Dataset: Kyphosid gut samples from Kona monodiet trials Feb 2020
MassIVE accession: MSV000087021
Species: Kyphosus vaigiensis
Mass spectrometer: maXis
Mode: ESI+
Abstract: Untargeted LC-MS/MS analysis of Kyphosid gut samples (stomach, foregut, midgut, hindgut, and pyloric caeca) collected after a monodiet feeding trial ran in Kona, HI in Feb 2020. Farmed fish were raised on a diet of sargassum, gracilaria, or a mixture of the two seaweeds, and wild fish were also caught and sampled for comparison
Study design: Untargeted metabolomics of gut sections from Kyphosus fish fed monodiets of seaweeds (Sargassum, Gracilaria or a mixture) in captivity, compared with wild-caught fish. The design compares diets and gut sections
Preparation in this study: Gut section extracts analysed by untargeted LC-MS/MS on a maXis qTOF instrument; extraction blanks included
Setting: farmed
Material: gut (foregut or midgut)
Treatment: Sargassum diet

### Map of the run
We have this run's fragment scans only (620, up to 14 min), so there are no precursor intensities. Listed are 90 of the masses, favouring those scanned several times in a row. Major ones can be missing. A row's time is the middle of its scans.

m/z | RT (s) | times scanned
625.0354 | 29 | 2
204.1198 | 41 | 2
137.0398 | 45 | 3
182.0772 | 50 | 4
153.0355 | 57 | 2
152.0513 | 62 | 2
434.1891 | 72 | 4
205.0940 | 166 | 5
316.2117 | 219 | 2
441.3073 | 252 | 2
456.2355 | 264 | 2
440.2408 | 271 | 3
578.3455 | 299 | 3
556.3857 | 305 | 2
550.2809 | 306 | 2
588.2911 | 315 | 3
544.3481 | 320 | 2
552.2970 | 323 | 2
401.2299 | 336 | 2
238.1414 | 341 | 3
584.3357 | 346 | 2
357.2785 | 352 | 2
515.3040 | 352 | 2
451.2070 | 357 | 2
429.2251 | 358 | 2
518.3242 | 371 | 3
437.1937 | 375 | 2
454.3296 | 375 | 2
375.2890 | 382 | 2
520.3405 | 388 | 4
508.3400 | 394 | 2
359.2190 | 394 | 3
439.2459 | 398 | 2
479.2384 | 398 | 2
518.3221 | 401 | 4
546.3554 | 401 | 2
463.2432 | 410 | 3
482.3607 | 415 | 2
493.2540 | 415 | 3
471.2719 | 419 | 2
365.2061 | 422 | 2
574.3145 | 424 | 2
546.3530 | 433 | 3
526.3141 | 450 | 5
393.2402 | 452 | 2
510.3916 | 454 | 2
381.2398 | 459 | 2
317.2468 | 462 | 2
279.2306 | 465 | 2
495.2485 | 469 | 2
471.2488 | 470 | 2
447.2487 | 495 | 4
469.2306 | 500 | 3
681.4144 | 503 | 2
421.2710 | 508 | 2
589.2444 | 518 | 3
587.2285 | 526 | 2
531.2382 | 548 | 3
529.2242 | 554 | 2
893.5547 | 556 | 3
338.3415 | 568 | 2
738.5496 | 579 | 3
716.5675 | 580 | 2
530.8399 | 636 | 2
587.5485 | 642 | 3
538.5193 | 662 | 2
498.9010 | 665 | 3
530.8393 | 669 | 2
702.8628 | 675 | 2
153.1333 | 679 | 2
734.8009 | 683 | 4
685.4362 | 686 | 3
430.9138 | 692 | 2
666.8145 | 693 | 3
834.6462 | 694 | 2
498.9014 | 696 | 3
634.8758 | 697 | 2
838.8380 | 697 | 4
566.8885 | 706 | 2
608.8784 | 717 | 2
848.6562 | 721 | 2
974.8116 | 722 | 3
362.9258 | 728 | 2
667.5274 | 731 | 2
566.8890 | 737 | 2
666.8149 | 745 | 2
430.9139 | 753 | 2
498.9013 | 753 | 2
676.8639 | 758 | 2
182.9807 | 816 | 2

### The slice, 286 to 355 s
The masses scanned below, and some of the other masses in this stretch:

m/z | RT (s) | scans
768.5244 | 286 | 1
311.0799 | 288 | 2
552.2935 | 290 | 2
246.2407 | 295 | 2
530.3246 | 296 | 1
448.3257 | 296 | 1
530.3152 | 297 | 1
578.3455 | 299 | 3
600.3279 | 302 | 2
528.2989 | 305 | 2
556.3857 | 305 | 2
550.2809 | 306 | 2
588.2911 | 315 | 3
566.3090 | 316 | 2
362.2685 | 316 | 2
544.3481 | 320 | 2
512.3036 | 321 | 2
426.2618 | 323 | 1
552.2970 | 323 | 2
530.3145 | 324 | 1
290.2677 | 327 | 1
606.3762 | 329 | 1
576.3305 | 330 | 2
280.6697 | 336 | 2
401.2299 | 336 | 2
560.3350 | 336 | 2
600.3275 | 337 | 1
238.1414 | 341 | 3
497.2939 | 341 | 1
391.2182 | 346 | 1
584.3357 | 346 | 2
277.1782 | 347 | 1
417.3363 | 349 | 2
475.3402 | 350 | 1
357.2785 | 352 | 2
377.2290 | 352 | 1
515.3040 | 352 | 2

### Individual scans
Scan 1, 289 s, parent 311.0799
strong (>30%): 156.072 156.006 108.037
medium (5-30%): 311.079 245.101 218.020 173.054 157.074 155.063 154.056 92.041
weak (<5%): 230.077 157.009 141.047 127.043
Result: Likely Sulfadimethoxine, COc1cc(NS(=O)(=O)c2ccc(N)cc2)nc(OC)n1 or a close isomer (C12H14N4O4S, [M+H]+). (p = 0.73).
Ranked candidates for C12H14N4O4S [M+H]+: Sulfadimethoxine, COc1cc(NS(=O)(=O)c2ccc(N)cc2)nc(OC)n1: 0.24; Sulfadoxine, COc1ncnc(NS(=O)(=O)c2ccc(N)cc2)c1OC: 0.11; sulphamoprine, COc1cc(OC)nc(NS(=O)(=O)c2ccc(N)cc2)n1: 0.03; none of these: 0.62
Fragment ions: 311.079 = C12H15N4O4S+ (precursor); 155.063 = C7H11N2S+ (C5H4N2O4 lost); 154.056 = C7H10N2S+•; 141.047 = C6H9N2S+ (C6H6N2O4 lost)

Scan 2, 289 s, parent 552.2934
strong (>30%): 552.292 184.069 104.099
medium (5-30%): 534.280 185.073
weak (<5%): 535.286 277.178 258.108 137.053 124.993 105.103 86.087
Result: Ion formula probably C27H47NNaO7S+. This scan alone may not settle the call.

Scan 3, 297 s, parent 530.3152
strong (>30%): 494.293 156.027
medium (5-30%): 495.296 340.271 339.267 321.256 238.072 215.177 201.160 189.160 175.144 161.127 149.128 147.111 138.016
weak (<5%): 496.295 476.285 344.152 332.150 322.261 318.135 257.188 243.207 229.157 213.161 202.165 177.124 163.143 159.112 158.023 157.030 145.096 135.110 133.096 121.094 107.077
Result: C27H48NO7S+; most likely C27H47NO7S as [M+H]+. No structure assigned. (p = 0.87). Likely class: Steroids and steroid derivatives. This scan alone may not settle the call.
Ranked candidates for C27H47NO7S [M+H]+: CC(CCC(=O)NC(CO)CS(=O)(=O)O)C1CCC2C3CCC4CC(O)CCC4(C)C3CC(O)C12C: 0.11; CC(CCC(=O)NC(CO)CS(=O)(=O)O)C1CCC2C3C(O)CC4CC(O)CCC4(C)C3CCC12C (in silico): 0.06; CC(CCC(=O)NCC(O)CS(=O)(=O)O)C1CCC2C3C(O)CC4CC(O)CCC4(C)C3CCC12C (in silico): 0.03; none of these: 0.80
Fragment ions: 494.293 = C27H44NO5S+ (2 H2O lost); 339.267 = C24H35O+; 321.256 = C24H33+; 238.072 = C11H12NO5+

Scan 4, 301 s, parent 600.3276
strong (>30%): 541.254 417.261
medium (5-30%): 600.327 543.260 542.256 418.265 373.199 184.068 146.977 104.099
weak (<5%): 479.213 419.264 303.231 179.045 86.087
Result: C28H52NNaO9P+; most likely C28H52NO9P as [M+Na]+. No structure assigned. (p = 0.83). Likely class: Glycerophospholipids.
Fragment ions: 600.327 = C28H52NNaO9P+ (precursor); 541.254 = C25H43NaO9P+ (C3H9N lost)

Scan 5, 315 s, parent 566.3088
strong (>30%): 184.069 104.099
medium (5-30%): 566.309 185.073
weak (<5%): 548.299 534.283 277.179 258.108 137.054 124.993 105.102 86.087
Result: Ion formula probably C26H49NO10P+. Another ion of the same compound would help confirm this.

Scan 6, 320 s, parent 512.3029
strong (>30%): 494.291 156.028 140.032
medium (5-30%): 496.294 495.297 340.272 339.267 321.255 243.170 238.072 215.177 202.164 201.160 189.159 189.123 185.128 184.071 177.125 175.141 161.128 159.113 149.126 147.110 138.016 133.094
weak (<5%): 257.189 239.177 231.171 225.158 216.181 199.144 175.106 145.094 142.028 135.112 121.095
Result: Ion formula probably C27H46NO6S+.

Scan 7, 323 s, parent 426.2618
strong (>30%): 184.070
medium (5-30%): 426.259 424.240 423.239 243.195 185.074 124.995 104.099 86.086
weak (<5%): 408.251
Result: Ion formula probably C19H41NO7P+.

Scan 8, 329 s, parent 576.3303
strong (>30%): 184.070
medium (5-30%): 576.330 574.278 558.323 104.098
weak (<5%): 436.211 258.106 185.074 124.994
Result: Ion formula probably C28H51NO9P+. This scan alone may not settle the call.

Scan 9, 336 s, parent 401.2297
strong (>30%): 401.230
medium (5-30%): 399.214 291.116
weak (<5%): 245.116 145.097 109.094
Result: Ion formula probably C22H34NaO5+.

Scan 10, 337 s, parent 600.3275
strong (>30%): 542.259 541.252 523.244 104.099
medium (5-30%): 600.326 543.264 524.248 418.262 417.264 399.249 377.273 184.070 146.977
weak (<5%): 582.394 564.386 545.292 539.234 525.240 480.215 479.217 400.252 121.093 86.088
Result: C28H52NNaO9P+; most likely C28H52NO9P as [M+Na]+. No structure assigned. (p = 0.80).
Fragment ions: 600.326 = C28H52NNaO9P+ (precursor); 542.259 = C25H44NaO9P+•; 541.252 = C25H43NaO9P+ (C3H9N lost)

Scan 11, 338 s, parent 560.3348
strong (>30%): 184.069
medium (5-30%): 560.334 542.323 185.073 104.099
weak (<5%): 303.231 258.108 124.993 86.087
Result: The ion is C28H51NO8P+. This scan alone may not settle the call.

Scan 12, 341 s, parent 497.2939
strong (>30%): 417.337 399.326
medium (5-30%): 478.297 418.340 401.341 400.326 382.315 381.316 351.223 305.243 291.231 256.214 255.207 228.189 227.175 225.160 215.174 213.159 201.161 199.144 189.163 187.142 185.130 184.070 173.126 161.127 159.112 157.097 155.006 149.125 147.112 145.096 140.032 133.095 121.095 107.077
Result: The ion is C27H45O6S+. This scan alone may not settle the call.

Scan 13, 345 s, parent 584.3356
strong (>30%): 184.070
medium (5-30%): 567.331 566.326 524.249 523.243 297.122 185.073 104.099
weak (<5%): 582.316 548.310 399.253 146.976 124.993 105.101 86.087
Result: Ion formula probably C30H51NO8P+.

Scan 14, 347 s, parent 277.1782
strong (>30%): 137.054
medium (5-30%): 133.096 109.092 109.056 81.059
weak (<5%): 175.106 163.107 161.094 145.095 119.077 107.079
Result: Ion formula probably C17H25O3+. This scan alone may not settle the call. Much of the strong signal is not assigned to this ion.

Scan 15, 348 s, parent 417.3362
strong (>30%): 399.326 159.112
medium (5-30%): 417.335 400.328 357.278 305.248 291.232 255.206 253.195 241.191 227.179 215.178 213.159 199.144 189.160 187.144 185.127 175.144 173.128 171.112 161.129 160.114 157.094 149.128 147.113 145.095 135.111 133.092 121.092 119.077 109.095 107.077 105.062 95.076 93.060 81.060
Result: The ion is C27H45O3+. Much of the strong signal is not assigned to this ion.

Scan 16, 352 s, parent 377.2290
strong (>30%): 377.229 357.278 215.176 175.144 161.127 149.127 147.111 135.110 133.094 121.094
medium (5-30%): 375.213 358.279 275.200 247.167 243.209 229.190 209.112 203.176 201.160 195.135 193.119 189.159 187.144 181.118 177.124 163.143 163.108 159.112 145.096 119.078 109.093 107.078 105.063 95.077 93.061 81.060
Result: Ion formula probably C20H34NaO5+. Another ion of the same compound would help confirm this. Much of the strong signal is not assigned to this ion.

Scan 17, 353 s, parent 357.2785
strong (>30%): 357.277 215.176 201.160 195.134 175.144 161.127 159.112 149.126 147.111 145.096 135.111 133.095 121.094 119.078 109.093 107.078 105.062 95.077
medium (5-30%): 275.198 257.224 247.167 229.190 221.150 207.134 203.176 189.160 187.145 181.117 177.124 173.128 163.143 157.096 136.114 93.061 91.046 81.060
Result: Ion formula probably C24H37O2+. Much of the strong signal is not assigned to this ion.

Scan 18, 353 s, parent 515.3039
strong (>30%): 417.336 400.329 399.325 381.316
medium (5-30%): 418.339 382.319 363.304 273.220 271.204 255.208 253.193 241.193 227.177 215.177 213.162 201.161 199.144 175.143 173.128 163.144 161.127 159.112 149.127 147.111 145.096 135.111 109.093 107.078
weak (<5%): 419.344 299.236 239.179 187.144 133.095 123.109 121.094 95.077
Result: Ion formula probably C27H47O7S+. This scan alone may not settle the call.

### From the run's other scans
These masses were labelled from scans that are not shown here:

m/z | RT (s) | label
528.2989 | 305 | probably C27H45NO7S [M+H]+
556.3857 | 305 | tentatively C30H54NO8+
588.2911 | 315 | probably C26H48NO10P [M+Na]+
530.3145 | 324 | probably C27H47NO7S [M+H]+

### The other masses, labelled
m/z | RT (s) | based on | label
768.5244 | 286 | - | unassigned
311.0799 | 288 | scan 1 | likely Sulfadimethoxine or an isomer, C12H14N4O4S [M+H]+, often an added standard
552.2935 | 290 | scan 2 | tentatively C27H47NNaO7S+
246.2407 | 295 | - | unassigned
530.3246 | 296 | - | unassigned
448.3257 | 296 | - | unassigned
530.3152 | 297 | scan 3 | probably C27H47NO7S [M+H]+
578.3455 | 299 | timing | probably [M+H]+ of the molecule that gives 600.3279 (C28H52NO9P)
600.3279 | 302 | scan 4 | probably C28H52NO9P [M+Na]+
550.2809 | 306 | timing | probably [M+Na]+ of the molecule that gives 528.2989 (C27H45NO7S)
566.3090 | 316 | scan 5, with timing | probably [M+H]+ of the molecule that gives 588.2911 (C26H48NO10P)
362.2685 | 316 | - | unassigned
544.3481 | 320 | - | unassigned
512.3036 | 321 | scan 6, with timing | probably [M+H-H2O]+ of the molecule that gives 530.3145 (C27H47NO7S)
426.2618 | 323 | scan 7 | tentatively C19H41NO7P+
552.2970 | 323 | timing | probably [M+Na]+ of the molecule that gives 530.3145 (C27H47NO7S)
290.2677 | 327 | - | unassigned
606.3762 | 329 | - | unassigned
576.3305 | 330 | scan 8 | tentatively C28H51NO9P+
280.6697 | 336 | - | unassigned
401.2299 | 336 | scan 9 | tentatively C22H34NaO5+
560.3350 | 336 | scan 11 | probably C28H51NO8P+
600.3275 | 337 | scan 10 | probably C28H52NO9P [M+Na]+
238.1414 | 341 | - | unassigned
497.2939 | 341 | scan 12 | probably C27H45O6S+
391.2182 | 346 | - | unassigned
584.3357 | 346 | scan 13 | tentatively C30H51NO8P+
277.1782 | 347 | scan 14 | tentatively C17H25O3+ (the spectrum may be mixed)
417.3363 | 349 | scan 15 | probably C27H45O3+ (the spectrum may be mixed)
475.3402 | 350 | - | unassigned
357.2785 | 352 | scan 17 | tentatively C24H37O2+ (the spectrum may be mixed)
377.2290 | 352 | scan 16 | tentatively C20H34NaO5+ (the spectrum may be mixed)
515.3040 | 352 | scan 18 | tentatively C27H47O7S+

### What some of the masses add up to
- At 302 s, 2 masses probably come from one molecule, C28H52NO9P: 600.3279 [M+Na]+ and 578.3455 [M+H]+.
- At 305 s, 2 masses probably come from one molecule, C27H45NO7S: 528.2989 [M+H]+ and 550.2809 [M+Na]+.
- At 315 s, 2 masses probably come from one molecule, C26H48NO10P: 588.2911 [M+Na]+ and 566.3090 [M+H]+.
- At 324 s, 3 masses probably come from one molecule, C27H47NO7S: 530.3145 [M+H]+, 552.2970 [M+Na]+ and 512.3036 [M+H-H2O]+.